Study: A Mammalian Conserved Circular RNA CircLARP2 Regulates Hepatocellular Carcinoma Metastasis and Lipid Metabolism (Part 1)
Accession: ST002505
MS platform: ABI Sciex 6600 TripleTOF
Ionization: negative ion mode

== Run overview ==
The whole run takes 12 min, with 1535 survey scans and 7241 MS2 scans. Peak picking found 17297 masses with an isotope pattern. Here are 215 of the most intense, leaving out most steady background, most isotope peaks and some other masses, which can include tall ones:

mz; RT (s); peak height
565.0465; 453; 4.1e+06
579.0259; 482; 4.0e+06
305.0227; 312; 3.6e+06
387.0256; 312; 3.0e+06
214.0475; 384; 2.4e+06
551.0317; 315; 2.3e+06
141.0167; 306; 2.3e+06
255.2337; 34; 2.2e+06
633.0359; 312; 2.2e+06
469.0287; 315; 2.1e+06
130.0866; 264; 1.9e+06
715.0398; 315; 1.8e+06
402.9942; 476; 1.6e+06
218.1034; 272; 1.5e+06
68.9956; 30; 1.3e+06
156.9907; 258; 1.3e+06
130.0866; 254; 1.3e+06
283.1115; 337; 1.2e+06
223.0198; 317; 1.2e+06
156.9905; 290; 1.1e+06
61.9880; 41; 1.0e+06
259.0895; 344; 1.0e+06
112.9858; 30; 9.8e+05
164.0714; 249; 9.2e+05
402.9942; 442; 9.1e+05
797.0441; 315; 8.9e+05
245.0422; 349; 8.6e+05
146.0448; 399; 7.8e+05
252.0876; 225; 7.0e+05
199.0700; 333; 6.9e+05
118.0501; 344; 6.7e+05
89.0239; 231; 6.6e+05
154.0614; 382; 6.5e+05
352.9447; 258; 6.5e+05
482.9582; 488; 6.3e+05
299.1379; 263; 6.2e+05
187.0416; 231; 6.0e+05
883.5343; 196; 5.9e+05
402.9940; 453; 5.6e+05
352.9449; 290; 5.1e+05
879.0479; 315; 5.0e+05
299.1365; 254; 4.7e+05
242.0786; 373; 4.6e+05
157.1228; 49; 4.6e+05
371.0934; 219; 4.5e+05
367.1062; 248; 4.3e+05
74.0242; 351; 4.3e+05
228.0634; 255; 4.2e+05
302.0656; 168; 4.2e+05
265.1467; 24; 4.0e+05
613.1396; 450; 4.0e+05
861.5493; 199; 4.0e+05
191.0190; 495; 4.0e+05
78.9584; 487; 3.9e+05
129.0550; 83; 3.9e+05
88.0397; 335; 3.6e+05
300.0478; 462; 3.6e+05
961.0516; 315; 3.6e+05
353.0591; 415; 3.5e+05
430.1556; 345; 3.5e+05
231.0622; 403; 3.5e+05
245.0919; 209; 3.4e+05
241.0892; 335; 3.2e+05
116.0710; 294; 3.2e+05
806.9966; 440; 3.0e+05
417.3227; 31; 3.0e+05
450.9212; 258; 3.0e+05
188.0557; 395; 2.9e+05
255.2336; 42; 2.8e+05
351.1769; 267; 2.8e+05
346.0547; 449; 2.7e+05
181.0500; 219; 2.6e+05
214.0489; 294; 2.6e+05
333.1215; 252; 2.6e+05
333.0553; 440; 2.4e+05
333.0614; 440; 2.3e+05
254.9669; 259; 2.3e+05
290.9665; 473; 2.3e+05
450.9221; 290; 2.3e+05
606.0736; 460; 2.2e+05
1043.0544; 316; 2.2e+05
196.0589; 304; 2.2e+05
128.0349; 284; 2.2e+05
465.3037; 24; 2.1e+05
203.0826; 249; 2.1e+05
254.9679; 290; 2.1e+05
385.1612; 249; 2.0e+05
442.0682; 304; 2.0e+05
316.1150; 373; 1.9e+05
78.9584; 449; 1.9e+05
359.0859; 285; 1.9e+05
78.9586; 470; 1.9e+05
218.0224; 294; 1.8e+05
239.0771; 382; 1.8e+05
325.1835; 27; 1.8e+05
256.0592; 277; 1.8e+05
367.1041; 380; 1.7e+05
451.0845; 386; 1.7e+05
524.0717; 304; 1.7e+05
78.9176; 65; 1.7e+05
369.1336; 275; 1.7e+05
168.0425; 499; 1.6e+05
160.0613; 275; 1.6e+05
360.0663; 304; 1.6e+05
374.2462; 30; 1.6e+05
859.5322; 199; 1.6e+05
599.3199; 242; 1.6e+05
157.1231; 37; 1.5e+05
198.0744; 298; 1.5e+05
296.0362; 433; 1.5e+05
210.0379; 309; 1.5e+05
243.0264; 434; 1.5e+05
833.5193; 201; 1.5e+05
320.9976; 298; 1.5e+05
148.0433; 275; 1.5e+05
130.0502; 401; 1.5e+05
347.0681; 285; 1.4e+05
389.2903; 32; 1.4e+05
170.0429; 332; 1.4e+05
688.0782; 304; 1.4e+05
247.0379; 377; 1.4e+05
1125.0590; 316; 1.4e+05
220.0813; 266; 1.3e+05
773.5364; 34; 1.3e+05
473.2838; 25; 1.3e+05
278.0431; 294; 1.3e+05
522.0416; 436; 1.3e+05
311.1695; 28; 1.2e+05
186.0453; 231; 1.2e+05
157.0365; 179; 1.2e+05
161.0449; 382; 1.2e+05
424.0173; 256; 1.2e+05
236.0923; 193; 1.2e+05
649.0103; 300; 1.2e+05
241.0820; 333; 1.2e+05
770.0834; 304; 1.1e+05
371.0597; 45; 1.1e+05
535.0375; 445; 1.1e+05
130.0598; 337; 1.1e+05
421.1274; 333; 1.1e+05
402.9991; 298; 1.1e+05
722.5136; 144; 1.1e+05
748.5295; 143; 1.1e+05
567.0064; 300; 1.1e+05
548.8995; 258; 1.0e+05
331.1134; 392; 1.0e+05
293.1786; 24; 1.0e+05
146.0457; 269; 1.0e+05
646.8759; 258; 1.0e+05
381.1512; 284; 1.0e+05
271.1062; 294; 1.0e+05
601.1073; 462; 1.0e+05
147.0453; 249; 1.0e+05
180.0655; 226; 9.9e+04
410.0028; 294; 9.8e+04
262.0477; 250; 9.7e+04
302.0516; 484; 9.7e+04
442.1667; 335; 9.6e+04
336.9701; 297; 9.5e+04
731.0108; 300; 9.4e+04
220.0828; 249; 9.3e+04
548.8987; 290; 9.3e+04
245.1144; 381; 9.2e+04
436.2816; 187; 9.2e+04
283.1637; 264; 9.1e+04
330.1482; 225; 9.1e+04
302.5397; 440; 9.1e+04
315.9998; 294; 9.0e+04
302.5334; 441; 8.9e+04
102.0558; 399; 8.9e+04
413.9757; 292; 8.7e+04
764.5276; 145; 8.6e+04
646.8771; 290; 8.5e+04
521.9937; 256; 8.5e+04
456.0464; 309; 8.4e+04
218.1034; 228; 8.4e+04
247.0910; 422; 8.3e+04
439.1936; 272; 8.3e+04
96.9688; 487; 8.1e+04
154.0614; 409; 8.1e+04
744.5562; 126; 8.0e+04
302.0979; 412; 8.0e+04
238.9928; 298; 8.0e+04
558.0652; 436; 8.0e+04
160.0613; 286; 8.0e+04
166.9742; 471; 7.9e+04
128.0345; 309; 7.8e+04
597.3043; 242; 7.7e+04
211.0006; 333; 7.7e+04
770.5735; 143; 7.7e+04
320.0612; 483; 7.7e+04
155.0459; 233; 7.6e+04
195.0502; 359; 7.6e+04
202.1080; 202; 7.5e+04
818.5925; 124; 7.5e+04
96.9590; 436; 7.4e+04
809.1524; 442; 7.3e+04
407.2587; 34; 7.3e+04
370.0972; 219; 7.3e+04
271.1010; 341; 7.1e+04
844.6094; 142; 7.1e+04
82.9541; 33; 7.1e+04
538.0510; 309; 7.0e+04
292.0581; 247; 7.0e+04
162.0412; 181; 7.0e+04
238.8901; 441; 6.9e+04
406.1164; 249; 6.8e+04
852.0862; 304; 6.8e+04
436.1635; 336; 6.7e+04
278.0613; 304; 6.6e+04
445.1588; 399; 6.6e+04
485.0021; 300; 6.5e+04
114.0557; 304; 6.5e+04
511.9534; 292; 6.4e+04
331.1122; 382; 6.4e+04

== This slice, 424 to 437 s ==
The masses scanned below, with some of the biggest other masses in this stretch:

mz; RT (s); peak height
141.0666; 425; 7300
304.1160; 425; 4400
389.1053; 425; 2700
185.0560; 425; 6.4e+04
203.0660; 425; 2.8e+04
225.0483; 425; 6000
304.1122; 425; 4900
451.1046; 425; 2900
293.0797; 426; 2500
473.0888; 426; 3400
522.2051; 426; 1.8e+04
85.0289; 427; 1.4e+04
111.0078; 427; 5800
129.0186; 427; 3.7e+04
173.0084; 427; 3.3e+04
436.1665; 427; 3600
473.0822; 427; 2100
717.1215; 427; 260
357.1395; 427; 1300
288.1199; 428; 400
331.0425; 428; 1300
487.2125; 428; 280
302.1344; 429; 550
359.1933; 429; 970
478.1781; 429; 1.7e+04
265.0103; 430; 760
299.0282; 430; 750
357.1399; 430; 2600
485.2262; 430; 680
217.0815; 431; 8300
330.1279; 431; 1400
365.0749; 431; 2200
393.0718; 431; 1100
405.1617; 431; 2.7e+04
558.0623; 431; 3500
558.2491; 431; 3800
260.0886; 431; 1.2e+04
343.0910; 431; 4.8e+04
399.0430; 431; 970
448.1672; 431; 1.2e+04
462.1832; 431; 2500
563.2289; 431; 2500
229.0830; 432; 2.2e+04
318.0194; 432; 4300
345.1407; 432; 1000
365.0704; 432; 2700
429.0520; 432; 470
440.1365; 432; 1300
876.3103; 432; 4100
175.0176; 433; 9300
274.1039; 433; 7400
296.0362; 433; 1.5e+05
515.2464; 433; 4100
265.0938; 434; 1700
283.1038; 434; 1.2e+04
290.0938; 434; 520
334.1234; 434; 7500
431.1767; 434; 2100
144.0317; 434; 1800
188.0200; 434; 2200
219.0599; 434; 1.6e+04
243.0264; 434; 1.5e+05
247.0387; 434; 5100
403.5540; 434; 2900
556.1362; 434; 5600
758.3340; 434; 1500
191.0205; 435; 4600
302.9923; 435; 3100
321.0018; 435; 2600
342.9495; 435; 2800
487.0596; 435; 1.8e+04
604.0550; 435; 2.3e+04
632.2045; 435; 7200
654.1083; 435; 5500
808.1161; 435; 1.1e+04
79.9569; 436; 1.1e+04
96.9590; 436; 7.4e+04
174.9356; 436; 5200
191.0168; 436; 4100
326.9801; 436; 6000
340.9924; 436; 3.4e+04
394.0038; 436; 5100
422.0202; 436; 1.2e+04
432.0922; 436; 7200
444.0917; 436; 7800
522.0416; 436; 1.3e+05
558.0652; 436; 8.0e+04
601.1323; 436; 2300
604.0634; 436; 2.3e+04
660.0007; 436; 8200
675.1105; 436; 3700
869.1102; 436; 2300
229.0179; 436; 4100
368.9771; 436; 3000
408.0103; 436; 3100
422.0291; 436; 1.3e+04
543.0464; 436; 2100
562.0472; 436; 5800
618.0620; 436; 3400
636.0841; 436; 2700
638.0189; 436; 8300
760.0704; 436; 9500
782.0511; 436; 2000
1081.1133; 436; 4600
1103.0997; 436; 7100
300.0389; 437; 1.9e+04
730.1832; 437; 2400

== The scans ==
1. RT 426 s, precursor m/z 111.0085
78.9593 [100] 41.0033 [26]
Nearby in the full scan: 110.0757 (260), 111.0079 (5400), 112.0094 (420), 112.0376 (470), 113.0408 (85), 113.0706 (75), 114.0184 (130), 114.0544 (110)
The ion is C5H3O3-. Some main peaks are unassigned, so the spectrum may be mixed.

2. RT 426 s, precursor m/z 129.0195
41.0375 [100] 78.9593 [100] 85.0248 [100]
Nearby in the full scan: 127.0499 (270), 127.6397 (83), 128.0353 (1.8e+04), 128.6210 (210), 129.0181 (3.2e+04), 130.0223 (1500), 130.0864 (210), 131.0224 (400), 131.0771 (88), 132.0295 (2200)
C5H5O4-; most likely C5H6O4 as [M-H]-. No structure assigned. Some main peaks are unassigned, so the spectrum may be mixed.

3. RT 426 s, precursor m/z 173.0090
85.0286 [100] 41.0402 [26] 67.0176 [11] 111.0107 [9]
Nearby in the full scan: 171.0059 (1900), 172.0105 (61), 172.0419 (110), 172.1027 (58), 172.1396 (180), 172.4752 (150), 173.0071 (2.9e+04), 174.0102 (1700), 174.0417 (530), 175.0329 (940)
[M-H]- of C6H6O6, probably Aconitic acid, O=C(O)C=C(CC(=O)O)C(=O)O.
Peak assignments:
- 85.0286: C4H5O2- (C2O4 lost)
- 67.0176: C4H3O- (C2H2O5 lost)
- 41.0402: C3H5- (C3O6 lost)
Structure candidates for C6H6O6 [M-H]-, most likely first:
- Aconitic acid, O=C(O)C=C(CC(=O)O)C(=O)O (80%)
- 3,4-dihydroxyhexa-2,4-dienedioic acid, O=C(O)C=C(O)C(O)=CC(=O)O (3%)
- other (17%)

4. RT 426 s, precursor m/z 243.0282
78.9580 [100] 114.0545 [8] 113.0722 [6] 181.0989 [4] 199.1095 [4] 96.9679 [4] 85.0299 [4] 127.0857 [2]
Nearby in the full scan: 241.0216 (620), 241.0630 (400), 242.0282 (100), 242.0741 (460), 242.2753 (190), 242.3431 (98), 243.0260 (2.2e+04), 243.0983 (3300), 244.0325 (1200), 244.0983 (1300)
C6H12O8P-; most likely C6H13O8P as [M-H]-. No structure assigned. A better scan would help confirm this.
Peak assignments:
- 78.9580: O3P- (C6H12O5 lost)
Structure candidates, most likely first:
- beta-fucose 1-phosphate, CC1OC(OP(=O)(O)O)C(O)C(O)C1O as [M-H]- (9%)
- Sorbitol-6-phosphate, O=P(O)(O)OCC(O)C(O)C(O)C(O)CO as [M-H-H2O]- (5%)
- COC1C(COP(=O)(O)O)OC(O)C1O as [M-H]- (4%)
- COC1OC(COP(=O)(O)O)C(O)C1O as [M-H]- (3%)
- other (79%)

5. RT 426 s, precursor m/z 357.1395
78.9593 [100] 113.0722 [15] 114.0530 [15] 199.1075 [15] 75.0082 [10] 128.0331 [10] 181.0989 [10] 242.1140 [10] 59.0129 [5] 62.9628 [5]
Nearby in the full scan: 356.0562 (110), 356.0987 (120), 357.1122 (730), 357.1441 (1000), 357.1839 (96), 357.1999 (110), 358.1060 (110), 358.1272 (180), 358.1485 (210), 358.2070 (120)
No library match. Formula: undetermined. Fragments with one fitting formula: 113.0722 C5H9N2O-, 75.0082 C2H3O3-.

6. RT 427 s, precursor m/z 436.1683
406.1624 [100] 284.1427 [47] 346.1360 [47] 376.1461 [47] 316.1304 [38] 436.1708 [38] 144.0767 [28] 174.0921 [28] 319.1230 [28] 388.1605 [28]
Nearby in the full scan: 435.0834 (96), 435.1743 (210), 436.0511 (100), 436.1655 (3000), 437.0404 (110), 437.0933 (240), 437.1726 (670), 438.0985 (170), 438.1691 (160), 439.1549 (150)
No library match. Formula: undetermined. Neutral losses: C2H4O2 to 376.1461. Fragments with one fitting formula: 144.0767 C5H10N3O2-.

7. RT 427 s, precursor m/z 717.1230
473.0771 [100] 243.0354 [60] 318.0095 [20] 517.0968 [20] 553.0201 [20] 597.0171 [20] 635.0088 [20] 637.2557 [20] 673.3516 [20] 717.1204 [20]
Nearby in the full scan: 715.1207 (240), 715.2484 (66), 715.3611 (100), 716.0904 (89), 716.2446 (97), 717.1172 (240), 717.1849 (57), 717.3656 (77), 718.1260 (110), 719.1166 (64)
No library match. Tentative formulas, best first: C32H30O17P-, score 0.34. The spectrum may be mixed.

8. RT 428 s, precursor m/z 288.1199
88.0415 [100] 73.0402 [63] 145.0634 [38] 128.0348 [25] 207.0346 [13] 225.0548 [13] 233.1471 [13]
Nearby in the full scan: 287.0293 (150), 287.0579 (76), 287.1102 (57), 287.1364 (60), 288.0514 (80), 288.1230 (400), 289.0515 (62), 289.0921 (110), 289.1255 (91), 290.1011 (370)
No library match. Tentative formulas, best first: C11H18N3O6-, score 0.41. Fragments with one fitting formula: 128.0348 C5H6NO3-, 88.0415 C3H6NO2-, 73.0402 C2H5N2O-.

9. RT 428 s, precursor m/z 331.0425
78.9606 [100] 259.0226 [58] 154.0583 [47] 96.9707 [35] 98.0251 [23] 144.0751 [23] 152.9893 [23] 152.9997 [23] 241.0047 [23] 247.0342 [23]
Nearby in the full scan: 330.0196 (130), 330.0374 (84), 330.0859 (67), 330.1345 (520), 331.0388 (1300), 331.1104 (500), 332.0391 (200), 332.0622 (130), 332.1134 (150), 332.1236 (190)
Best ion formula, uncertain: C9H16O11P-. A better scan would help confirm this. Some main peaks are unassigned, so the spectrum may be mixed.

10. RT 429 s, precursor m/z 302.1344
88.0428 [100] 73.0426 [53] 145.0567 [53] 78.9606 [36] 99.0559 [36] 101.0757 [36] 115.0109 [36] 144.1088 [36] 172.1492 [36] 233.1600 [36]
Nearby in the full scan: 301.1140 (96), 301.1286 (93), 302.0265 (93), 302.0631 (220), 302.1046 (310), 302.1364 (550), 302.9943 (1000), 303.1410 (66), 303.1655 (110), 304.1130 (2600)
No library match. Formula: undetermined. Neutral losses: C8H13NO5 to 99.0559. Fragments with one fitting formula: 99.0559 C4H7N2O-. The spectrum may be mixed.

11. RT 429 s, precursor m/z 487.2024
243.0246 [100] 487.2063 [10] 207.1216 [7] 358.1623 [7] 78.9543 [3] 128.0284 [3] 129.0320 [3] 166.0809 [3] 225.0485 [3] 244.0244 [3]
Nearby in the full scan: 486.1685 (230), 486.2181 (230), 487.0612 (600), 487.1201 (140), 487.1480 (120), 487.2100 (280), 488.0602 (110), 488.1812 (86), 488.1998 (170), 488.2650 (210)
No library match. Tentative formulas, best first: C24H31N4O5S-, score 0.10.

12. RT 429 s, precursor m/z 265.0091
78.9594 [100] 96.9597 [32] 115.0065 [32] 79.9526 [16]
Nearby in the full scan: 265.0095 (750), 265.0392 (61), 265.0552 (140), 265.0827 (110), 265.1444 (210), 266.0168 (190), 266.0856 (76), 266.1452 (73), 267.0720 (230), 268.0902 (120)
C6H11NaO8P-; most likely C6H13O8P as [M+Na-2H]-. No structure assigned. Another ion of the same compound would help confirm this.
Peak assignments:
- 78.9594: O3P- (C6H11NaO5 lost)

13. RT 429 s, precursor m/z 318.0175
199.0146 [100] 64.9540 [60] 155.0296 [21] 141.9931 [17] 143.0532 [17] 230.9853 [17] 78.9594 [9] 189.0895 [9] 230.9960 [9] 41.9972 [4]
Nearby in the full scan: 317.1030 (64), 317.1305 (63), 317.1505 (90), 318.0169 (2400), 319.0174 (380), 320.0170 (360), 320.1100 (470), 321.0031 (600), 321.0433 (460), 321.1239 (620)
[M+Na-2H]- of C8H15N3O5S2; a weak lead is Cystinylglycine, NC(CSSCC(N)C(=O)NCC(=O)O)C(=O)O or something close to it. Another ion of the same compound would help confirm this.
Peak assignments:
- 199.0146: C5H8N2NaO3S- (C3H5NO2S lost)
- 143.0532: C7H11OS- (CH2N3NaO4S lost)
- 141.9931: C3H5NNaO2S- (C5H8N2O3S lost)
- 41.9972: CNO-

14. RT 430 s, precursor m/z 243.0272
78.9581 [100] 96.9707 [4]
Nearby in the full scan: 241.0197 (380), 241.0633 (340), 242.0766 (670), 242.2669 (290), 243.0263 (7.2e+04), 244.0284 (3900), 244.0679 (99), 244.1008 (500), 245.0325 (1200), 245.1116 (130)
C6H12O8P-; most likely C6H13O8P as [M-H]-. No structure assigned.
Peak assignments:
- 96.9707: H2O4P- (C6H10O4 lost)
- 78.9581: O3P- (C6H12O5 lost)

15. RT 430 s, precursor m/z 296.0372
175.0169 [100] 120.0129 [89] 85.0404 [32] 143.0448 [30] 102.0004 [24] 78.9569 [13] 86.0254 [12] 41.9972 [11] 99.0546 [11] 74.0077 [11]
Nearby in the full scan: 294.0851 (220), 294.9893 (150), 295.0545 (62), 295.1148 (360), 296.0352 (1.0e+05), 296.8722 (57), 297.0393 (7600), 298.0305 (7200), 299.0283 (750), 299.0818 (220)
Appears at about the same time as scan 13, and together they fit one molecule, C8H15N3O5S2, as [M+Na-2H]- there and [M-H]- here. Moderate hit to Cystinylglycine, C(SSCC(N)C(=O)O)C(N)C(=O)NCC(=O)O; C8H15N3O5S2 as [M-H]-. The formula is firmer than the structure. (Carboxylic acids and derivatives).
Peak assignments:
- 175.0169: C5H7N2O3S- (C3H7NO2S lost)
- 143.0448: C5H7N2O3- (C3H7NO2S2 lost)
- 120.0129: C3H6NO2S- (C5H8N2O3S lost)
- 86.0254: C3H4NO2-
- 85.0404: C3H5N2O-
- 74.0077: C2H4NS-

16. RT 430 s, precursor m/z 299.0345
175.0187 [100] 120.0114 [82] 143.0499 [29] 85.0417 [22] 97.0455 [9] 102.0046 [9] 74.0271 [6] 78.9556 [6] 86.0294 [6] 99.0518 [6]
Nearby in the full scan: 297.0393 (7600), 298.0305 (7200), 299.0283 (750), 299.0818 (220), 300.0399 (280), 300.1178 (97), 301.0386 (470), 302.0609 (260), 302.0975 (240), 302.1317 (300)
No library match. Formula: undetermined. Fragments with one fitting formula: 85.0417 C3H5N2O-.

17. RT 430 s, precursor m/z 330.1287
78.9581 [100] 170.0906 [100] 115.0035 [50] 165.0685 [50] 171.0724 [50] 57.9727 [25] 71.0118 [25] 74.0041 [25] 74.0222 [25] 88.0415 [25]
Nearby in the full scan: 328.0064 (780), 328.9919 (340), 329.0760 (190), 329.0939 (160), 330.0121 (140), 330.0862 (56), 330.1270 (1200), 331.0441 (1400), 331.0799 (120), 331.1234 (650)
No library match. Formula: undetermined. Fragments with one fitting formula: 115.0035 C4H3O4-, 88.0415 C3H6NO2-.

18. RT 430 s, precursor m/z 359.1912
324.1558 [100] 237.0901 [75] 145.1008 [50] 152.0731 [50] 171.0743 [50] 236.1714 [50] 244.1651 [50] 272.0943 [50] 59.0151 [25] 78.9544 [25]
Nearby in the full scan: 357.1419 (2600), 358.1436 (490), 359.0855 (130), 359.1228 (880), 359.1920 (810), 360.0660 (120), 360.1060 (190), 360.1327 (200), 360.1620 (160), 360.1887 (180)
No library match. Formula: undetermined. Neutral losses: H2O + NH3 to 324.1558. The spectrum may be mixed.

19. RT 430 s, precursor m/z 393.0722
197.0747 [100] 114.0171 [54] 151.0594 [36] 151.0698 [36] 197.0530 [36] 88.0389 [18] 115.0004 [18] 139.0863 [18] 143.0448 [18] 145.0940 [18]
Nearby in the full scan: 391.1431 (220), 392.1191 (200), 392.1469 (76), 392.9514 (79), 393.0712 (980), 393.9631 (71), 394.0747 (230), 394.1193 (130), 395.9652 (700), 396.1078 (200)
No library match. Tentative formulas, best first: C12H17N4O9S-, score 0.22. Fragments with one fitting formula: 143.0448 C5H7N2O3-.

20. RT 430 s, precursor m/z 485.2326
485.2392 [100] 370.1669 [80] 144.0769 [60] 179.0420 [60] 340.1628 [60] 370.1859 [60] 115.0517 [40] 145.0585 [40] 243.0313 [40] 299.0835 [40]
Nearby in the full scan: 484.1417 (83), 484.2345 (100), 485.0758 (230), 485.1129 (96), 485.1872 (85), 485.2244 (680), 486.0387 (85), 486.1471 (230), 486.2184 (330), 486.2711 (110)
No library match. Formula: undetermined. Fragments with one fitting formula: 144.0769 C5H10N3O2-.

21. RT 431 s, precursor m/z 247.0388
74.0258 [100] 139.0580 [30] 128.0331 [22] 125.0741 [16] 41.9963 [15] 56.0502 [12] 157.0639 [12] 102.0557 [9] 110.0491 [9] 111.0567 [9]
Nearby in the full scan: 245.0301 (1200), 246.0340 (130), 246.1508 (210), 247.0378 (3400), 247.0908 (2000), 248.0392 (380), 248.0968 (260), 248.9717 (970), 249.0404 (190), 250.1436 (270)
C8H11N2O5S-; most likely C8H12N2O5S as [M-H]-. No structure assigned. Class: Carboxylic acids and derivatives. A better scan would help confirm this.
Peak assignments:
- 111.0567: C5H7N2O- (C3H4O4S lost)
- 102.0557: C4H8NO2- (C4H3NO3S lost)
- 74.0258: C2H4NO2- (C6H7NO3S lost)
- 56.0502: C3H6N- (C5H5NO5S lost)
Structure candidates for C8H12N2O5S [M-H]-, most likely first:
- O=C(O)CNC(=O)C1CSCC(C(=O)O)N1 (in silico) (12%)
- other (88%)

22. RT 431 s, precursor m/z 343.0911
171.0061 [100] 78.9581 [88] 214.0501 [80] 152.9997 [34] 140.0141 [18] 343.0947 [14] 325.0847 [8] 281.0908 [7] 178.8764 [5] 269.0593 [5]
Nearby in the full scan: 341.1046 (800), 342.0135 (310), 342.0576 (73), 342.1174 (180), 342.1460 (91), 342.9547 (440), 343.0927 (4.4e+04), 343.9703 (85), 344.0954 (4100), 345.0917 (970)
C10H20N2O9P-; most likely C10H21N2O9P as [M-H]-. No structure assigned. Class: Carboxylic acids and derivatives.
Peak assignments:
- 343.0947: C10H20N2O9P- precursor
- 281.0908: C9H18N2O6P- (CH2O3 lost)
- 171.0061: C3H8O6P- (C7H12N2O3 lost)
- 78.9581: O3P-
Structure candidates for C10H21N2O9P [M-H]-, most likely first:
- NC(CCC(=O)NCCOP(=O)(O)OCC(O)CO)C(=O)O (in silico) (20%)
- NC(=O)CCC(NCCOP(=O)(O)OCC(O)CO)C(=O)O (in silico) (3%)
- other (77%)

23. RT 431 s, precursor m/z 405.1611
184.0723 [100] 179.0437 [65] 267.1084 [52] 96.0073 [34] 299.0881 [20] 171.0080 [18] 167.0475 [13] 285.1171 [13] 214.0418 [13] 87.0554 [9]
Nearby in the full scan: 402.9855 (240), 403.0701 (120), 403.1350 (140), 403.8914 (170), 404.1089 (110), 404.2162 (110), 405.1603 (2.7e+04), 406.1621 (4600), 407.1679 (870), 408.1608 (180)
C15H25N4O9-; most likely C15H26N4O9 as [M-H]-. No structure assigned.
Peak assignments:
- 299.0881: C12H15N2O7- (C3H10N2O2 lost)
- 184.0723: C7H10N3O3-
- 87.0554: C3H7N2O-
Structure candidates for C15H26N4O9 [M-H]-, most likely first:
- CC(=O)NC1C(NC(=O)CC(NC(=O)C(C)N)C(=O)O)OC(CO)C(O)C1O (in silico) (19%)
- other (81%)

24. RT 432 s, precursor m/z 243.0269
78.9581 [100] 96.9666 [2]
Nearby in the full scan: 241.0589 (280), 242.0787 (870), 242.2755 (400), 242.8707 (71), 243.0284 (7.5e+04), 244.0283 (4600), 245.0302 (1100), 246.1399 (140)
C6H12O8P-; most likely C6H13O8P as [M-H]-. No structure assigned.
Peak assignments:
- 78.9581: O3P- (C6H12O5 lost)
Structure candidates, most likely first:
- beta-fucose 1-phosphate, CC1OC(OP(=O)(O)O)C(O)C(O)C1O as [M-H]- (9%)
- Sorbitol-6-phosphate, O=P(O)(O)OCC(O)C(O)C(O)C(O)CO as [M-H-H2O]- (6%)
- COC1C(COP(=O)(O)O)OC(O)C1O as [M-H]- (4%)
- COC1OC(COP(=O)(O)O)C(O)C1O as [M-H]- (4%)
- other (77%)

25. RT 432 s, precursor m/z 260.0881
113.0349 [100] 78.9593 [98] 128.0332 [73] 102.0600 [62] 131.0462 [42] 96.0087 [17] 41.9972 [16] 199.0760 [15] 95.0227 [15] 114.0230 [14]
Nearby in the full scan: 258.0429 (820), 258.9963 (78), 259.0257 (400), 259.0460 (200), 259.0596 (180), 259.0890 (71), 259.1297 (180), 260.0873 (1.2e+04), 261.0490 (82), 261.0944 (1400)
The ion is C9H14N3O6-.

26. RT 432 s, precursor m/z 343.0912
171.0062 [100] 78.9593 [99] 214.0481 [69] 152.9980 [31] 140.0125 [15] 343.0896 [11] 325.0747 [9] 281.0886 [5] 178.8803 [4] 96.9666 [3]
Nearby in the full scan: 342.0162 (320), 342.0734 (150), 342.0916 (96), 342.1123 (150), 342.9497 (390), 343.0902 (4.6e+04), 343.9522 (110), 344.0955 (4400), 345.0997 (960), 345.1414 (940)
C10H20N2O9P-; most likely C10H21N2O9P as [M-H]-. No structure assigned.
Peak assignments:
- 343.0896: C10H20N2O9P- precursor
- 214.0481: C5H13NO6P- (C5H7NO3 lost)
- 171.0062: C3H8O6P- (C7H12N2O3 lost)
- 140.0125: C2H7NO4P-
- 78.9593: O3P-
Structure candidates for C10H21N2O9P [M-H]-, most likely first:
- NC(CCC(=O)NCCOP(=O)(O)OCC(O)CO)C(=O)O (in silico) (20%)
- NC(=O)CCC(NCCOP(=O)(O)OCC(O)CO)C(=O)O (in silico) (3%)
- other (77%)

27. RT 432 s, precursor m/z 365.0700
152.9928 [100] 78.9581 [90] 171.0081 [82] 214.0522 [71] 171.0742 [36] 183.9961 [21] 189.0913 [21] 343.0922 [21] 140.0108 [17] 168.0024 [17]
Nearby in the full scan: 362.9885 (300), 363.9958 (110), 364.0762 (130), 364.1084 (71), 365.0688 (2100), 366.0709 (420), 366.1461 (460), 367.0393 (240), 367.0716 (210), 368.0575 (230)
Comes out with scan 22, and together they fit one molecule, C10H21N2O9P, as [M-H]- there and [M+Na-2H]- here. The ion is then C10H19N2NaO9P-.
Peak assignments:
- 171.0742: C5H12N2NaO3- (C5H7O6P lost)
- 78.9581: O3P-

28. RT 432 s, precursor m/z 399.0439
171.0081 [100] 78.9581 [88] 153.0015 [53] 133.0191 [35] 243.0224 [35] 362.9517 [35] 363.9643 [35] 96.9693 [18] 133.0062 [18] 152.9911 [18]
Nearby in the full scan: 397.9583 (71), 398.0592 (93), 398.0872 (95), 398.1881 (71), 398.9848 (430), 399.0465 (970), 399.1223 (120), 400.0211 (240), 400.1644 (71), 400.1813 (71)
Best ion formula, uncertain: C9H21O13P2-. A better scan would help confirm this.

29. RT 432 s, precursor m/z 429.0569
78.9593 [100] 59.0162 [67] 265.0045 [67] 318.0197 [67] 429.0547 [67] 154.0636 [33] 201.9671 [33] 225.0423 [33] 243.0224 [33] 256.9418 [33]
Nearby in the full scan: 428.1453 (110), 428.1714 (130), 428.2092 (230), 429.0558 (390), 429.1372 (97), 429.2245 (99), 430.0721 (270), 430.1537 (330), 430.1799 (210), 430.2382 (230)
C11H19N4O10P2-; most likely C11H20N4O10P2 as [M-H]-. No structure assigned. A better scan would help confirm this. The spectrum may be mixed.
Peak assignments:
- 429.0547: C11H19N4O10P2- precursor
- 154.0636: C4H13NO3P-
- 78.9593: O3P-
Structure candidates for C11H20N4O10P2 [M-H]-, most likely first:
- NCCOP(=O)(O)OP(=O)(O)OCC1OC(n2ccc(N)nc2=O)CC1O (26%)
- NCCOP(=O)(O)OP(=O)(O)OCC1CC(O)C(n2ccc(N)nc2=O)O1 (in silico) (6%)
- other (68%)

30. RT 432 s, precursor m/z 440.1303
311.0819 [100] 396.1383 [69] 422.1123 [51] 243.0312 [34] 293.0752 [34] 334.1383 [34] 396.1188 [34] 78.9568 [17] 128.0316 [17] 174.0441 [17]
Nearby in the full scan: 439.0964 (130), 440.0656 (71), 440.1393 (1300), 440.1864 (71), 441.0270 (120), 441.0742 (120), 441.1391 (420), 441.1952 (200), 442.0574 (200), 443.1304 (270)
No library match. Formula: undetermined. Neutral losses: CO2 to 396.1383.

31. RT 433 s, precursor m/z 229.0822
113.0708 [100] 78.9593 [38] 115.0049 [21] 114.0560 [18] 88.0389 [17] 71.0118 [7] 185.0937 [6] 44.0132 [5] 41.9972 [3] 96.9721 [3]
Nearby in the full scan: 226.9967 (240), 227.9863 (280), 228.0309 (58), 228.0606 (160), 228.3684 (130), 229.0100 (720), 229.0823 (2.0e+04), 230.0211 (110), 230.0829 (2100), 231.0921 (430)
The ion is C9H13N2O5-.
Peak assignments:
- 185.0937: C8H13N2O3- (CO2 lost)
- 114.0560: C5H8NO2- (C4H5NO3 lost)
- 113.0708: C5H9N2O- (C4H4O4 lost)
- 44.0132: CH2NO- (C8H11NO4 lost)

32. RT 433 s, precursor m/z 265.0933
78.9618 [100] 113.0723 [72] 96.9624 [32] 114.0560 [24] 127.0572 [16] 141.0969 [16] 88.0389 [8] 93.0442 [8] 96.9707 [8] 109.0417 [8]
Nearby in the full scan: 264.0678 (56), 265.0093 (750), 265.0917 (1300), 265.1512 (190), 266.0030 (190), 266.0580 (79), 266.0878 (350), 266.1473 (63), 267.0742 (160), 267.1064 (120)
The ion is C11H13N4O4-. Another ion of the same compound would help confirm this. Some main peaks are unassigned, so the spectrum may be mixed.

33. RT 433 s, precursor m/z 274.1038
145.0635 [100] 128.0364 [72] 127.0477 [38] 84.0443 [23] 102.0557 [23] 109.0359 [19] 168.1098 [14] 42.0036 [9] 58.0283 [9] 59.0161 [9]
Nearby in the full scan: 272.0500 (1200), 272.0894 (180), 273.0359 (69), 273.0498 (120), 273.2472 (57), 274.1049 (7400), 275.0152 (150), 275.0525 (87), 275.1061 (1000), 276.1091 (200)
The ion is C10H16N3O6-. Class: Carboxylic acids and derivatives.
Peak assignments:
- 128.0364: C5H6NO3- (C5H10N2O3 lost)
- 102.0557: C4H8NO2- (C6H8N2O4 lost)
- 84.0443: C4H6NO- (C6H10N2O5 lost)

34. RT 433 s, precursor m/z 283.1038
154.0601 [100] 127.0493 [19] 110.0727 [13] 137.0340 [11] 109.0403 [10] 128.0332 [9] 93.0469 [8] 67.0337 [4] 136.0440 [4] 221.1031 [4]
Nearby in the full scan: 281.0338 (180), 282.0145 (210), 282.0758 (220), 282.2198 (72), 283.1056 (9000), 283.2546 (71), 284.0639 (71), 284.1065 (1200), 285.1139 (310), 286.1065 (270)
C11H15N4O5-; most likely C11H16N4O5 as [M-H]-. No structure assigned. Class: Carboxylic acids and derivatives.
Peak assignments:
- 110.0727: C5H8N3- (C6H7NO5 lost)
- 109.0403: C5H5N2O- (C6H10N2O4 lost)
- 93.0469: C5H5N2- (C6H10N2O5 lost)
Structure candidates for C11H16N4O5 [M-H]-, most likely first:
- gamma-Glu-His, NC(CCC(=O)NC(Cc1cnc[nH]1)C(=O)O)C(=O)O (50%)
- other (50%)

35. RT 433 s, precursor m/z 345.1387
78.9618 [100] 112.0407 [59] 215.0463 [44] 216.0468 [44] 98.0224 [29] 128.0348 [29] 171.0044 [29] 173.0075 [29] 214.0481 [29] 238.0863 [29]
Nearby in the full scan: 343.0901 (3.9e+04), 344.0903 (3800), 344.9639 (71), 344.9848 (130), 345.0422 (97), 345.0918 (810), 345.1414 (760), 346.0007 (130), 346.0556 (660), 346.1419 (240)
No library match. Formula: undetermined. Fragments with one fitting formula: 128.0348 C5H6NO3-, 112.0407 C5H6NO2-. The spectrum may be mixed.

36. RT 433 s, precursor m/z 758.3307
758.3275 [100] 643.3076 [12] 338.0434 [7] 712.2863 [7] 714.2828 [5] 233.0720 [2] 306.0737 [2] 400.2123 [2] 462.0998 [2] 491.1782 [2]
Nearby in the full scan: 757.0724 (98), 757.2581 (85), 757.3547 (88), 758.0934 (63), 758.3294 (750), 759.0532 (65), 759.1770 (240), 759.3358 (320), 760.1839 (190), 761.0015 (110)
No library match. Formula: undetermined. Neutral losses: C2H6O to 712.2863.

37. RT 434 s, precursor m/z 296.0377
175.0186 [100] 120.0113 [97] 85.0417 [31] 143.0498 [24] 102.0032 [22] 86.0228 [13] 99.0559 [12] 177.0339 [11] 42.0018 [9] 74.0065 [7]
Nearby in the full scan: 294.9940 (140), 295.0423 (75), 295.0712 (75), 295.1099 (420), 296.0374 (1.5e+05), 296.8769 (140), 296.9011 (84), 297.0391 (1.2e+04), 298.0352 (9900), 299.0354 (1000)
Elutes with scan 13, and together they fit one molecule, C8H15N3O5S2, as [M+Na-2H]- there and [M-H]- here. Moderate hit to Cystinylglycine, NC(CSSCC(N)C(=O)NCC(=O)O)C(=O)O; C8H15N3O5S2 as [M-H]-. The formula is firmer than the structure. Class: Carboxylic acids and derivatives.
Peak assignments:
- 177.0339: C5H9N2O3S- (C3H5NO2S lost)
- 175.0186: C5H7N2O3S- (C3H7NO2S lost)
- 120.0113: C3H6NO2S- (C5H8N2O3S lost)
- 85.0417: C3H5N2O-
- 74.0065: C2H4NS-

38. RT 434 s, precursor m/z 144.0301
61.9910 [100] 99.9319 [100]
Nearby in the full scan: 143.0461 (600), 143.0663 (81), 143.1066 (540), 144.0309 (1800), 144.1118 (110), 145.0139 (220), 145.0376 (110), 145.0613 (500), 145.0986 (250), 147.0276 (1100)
Best ion formula, uncertain: C5H6NO4-. A better scan would help confirm this. Some main peaks are unassigned, so the spectrum may be mixed.

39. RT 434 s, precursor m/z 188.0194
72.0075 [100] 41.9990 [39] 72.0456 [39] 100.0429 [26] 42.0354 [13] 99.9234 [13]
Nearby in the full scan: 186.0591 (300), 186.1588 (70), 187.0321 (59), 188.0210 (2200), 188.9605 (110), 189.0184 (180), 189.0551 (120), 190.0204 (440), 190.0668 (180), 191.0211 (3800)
C6H6NO6-; most likely C6H7NO6 as [M-H]-. No structure assigned. Some main peaks are unassigned, so the spectrum may be mixed.

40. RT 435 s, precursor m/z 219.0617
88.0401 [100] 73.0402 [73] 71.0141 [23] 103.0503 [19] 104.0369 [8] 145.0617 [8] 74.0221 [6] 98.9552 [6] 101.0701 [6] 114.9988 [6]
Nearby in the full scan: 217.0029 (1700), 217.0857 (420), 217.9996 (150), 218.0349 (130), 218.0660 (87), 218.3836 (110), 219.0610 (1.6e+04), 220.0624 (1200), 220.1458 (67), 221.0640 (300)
[M-H]- of C7H12N2O6; probably H-ser-asp-oh, NC(CO)C(=O)NC(CC(=O)O)C(=O)O or a near isomer. Class: Carboxylic acids and derivatives.
Peak assignments:
- 145.0617: C5H9N2O3- (C2H2O3 lost)
- 103.0503: C3H7N2O2- (C4H4O4 lost)
- 88.0401: C3H6NO2- (C4H5NO4 lost)
- 73.0402: C2H5N2O- (C5H6O5 lost)
- 71.0141: C3H3O2- (C4H8N2O4 lost)

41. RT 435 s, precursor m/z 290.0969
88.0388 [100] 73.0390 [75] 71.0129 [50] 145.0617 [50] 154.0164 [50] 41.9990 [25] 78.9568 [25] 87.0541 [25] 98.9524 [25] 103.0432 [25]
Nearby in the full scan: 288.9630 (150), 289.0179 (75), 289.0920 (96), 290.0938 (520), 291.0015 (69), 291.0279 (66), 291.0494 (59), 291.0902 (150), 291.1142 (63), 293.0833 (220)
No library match. Formula: undetermined. Fragments with one fitting formula: 71.0129 C3H3O2-.

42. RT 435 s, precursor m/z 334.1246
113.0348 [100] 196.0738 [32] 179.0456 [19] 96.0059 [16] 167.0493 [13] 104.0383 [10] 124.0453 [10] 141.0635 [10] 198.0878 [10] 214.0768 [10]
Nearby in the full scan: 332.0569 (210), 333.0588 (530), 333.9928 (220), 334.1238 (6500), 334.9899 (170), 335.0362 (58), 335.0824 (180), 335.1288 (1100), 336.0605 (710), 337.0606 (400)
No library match. Formula: undetermined. Fragments with one fitting formula: 113.0348 C4H5N2O2-.

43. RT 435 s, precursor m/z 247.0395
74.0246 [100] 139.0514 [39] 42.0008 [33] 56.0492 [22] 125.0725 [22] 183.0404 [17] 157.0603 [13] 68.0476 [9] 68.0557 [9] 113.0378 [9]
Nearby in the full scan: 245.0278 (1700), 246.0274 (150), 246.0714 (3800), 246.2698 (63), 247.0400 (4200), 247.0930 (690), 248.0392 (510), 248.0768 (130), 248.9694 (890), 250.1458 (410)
C8H11N2O5S-; most likely C8H12N2O5S as [M-H]-. No structure assigned. Class: Carboxylic acids and derivatives.
Peak assignments:
- 183.0404: C7H7N2O4- (CH4OS lost)
- 157.0603: C6H9N2O3- (C2H2O2S lost)
- 139.0514: C6H7N2O2- (C2H4O3S lost)
- 125.0725: C6H9N2O- (C2H2O4S lost)
- 74.0246: C2H4NO2- (C6H7NO3S lost)
- 56.0492: C3H6N- (C5H5NO5S lost)

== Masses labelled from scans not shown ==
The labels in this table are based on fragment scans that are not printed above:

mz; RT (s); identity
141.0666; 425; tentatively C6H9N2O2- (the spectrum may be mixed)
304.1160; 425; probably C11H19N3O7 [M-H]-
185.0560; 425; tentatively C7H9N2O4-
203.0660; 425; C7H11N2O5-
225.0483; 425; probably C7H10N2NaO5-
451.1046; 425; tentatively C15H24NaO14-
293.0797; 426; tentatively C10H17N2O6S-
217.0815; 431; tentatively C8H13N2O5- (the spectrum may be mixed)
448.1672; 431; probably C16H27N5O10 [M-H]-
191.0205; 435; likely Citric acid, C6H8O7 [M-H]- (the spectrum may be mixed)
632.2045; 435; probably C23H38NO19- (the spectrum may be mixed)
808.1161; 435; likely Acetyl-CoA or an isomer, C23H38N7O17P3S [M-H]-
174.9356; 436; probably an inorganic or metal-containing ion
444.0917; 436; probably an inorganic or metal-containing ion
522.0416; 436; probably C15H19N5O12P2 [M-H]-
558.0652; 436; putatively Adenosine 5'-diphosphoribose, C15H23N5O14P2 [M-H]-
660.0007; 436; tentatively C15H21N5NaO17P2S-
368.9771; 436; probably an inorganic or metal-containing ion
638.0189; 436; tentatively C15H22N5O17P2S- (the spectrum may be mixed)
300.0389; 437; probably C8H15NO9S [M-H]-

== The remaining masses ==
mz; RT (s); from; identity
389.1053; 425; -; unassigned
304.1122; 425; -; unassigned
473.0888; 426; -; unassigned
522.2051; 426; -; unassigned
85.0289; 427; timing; probably an in-source fragment of the molecule that gives 173.0084 (likely Aconitic acid)
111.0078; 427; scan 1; probably C5H3O3- (the spectrum may be mixed)
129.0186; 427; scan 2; probably C5H6O4 [M-H]- (the spectrum may be mixed)
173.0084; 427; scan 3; likely Aconitic acid, C6H6O6 [M-H]-
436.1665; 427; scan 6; unassigned
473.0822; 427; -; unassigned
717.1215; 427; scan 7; unassigned
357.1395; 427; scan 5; unassigned
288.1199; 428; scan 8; unassigned
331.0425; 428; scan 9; tentatively C9H16O11P- (the spectrum may be mixed)
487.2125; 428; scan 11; unassigned
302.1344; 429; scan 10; unassigned
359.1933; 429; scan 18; unassigned
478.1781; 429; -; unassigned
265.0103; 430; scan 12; probably C6H13O8P [M+Na-2H]-
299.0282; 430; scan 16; unassigned
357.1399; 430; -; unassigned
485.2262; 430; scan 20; unassigned
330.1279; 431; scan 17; unassigned
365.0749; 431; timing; probably [M+Na-2H]- of the molecule that gives 343.0910 (C10H21N2O9P)
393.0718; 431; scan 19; unassigned
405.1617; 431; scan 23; probably C15H26N4O9 [M-H]-
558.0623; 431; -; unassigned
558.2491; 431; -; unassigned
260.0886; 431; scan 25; probably C9H14N3O6-
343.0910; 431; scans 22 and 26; probably C10H21N2O9P [M-H]-
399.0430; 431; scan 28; tentatively C9H21O13P2-
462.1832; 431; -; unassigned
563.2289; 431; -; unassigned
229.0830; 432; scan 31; C9H13N2O5-
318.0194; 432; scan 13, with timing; probably [M+Na-2H]- of the molecule that gives 296.0362 (tentatively Cystinylglycine or an isomer)
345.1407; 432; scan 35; unassigned
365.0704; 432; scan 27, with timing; probably [M+Na-2H]- of the molecule that gives 343.0910 (C10H21N2O9P)
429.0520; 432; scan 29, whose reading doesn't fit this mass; unassigned
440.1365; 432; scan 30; unassigned
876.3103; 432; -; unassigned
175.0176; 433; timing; probably an in-source fragment of the molecule that gives 296.0362 (tentatively Cystinylglycine or an isomer)
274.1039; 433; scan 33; C10H16N3O6-
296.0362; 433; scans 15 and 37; tentatively Cystinylglycine or an isomer, C8H15N3O5S2 [M-H]-
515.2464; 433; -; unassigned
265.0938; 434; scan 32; probably C11H13N4O4- (the spectrum may be mixed)
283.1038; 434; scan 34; probably C11H16N4O5 [M-H]-
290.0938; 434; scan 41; unassigned
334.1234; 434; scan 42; unassigned
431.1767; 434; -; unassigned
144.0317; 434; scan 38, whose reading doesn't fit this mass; unassigned
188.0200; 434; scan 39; probably C6H7NO6 [M-H]- (the spectrum may be mixed)
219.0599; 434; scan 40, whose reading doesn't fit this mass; unassigned
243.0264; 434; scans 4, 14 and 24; probably C6H13O8P [M-H]-
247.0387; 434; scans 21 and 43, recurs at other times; probably C8H12N2O5S [M-H]- (perhaps background, or a peak's tail)
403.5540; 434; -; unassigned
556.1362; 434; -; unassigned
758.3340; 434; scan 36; unassigned
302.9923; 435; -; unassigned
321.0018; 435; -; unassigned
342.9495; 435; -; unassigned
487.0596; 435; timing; probably [2M-H]- of the molecule that gives 243.0264 (C6H13O8P)
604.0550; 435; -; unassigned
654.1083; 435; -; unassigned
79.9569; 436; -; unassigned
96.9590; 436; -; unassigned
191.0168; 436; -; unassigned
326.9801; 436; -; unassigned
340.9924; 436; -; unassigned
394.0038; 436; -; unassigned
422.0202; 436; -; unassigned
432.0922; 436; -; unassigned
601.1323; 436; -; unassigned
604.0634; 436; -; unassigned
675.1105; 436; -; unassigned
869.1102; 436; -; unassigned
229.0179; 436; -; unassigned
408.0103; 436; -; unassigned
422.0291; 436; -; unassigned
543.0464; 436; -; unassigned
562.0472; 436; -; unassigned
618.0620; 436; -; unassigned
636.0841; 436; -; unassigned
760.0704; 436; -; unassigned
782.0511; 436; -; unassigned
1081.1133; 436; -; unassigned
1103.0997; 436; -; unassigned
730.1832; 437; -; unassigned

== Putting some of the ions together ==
- At 427 s, 2 masses probably come from one molecule, likely Aconitic acid (C6H6O6): 173.0084 [M-H]- and 85.0289 fragment.
- At 431 s, 3 masses probably come from one molecule, C10H21N2O9P: 343.0910 [M-H]-, 365.0704 [M+Na-2H]- and 365.0749 [M+Na-2H]-.
- At 433 s, 3 masses probably come from one molecule, tentatively Cystinylglycine or an isomer (C8H15N3O5S2): 296.0362 [M-H]-, 318.0194 [M+Na-2H]- and 175.0176 fragment.
- At 434 s, 2 masses probably come from one molecule, C6H13O8P: 243.0264 [M-H]- and 487.0596 [2M-H]-.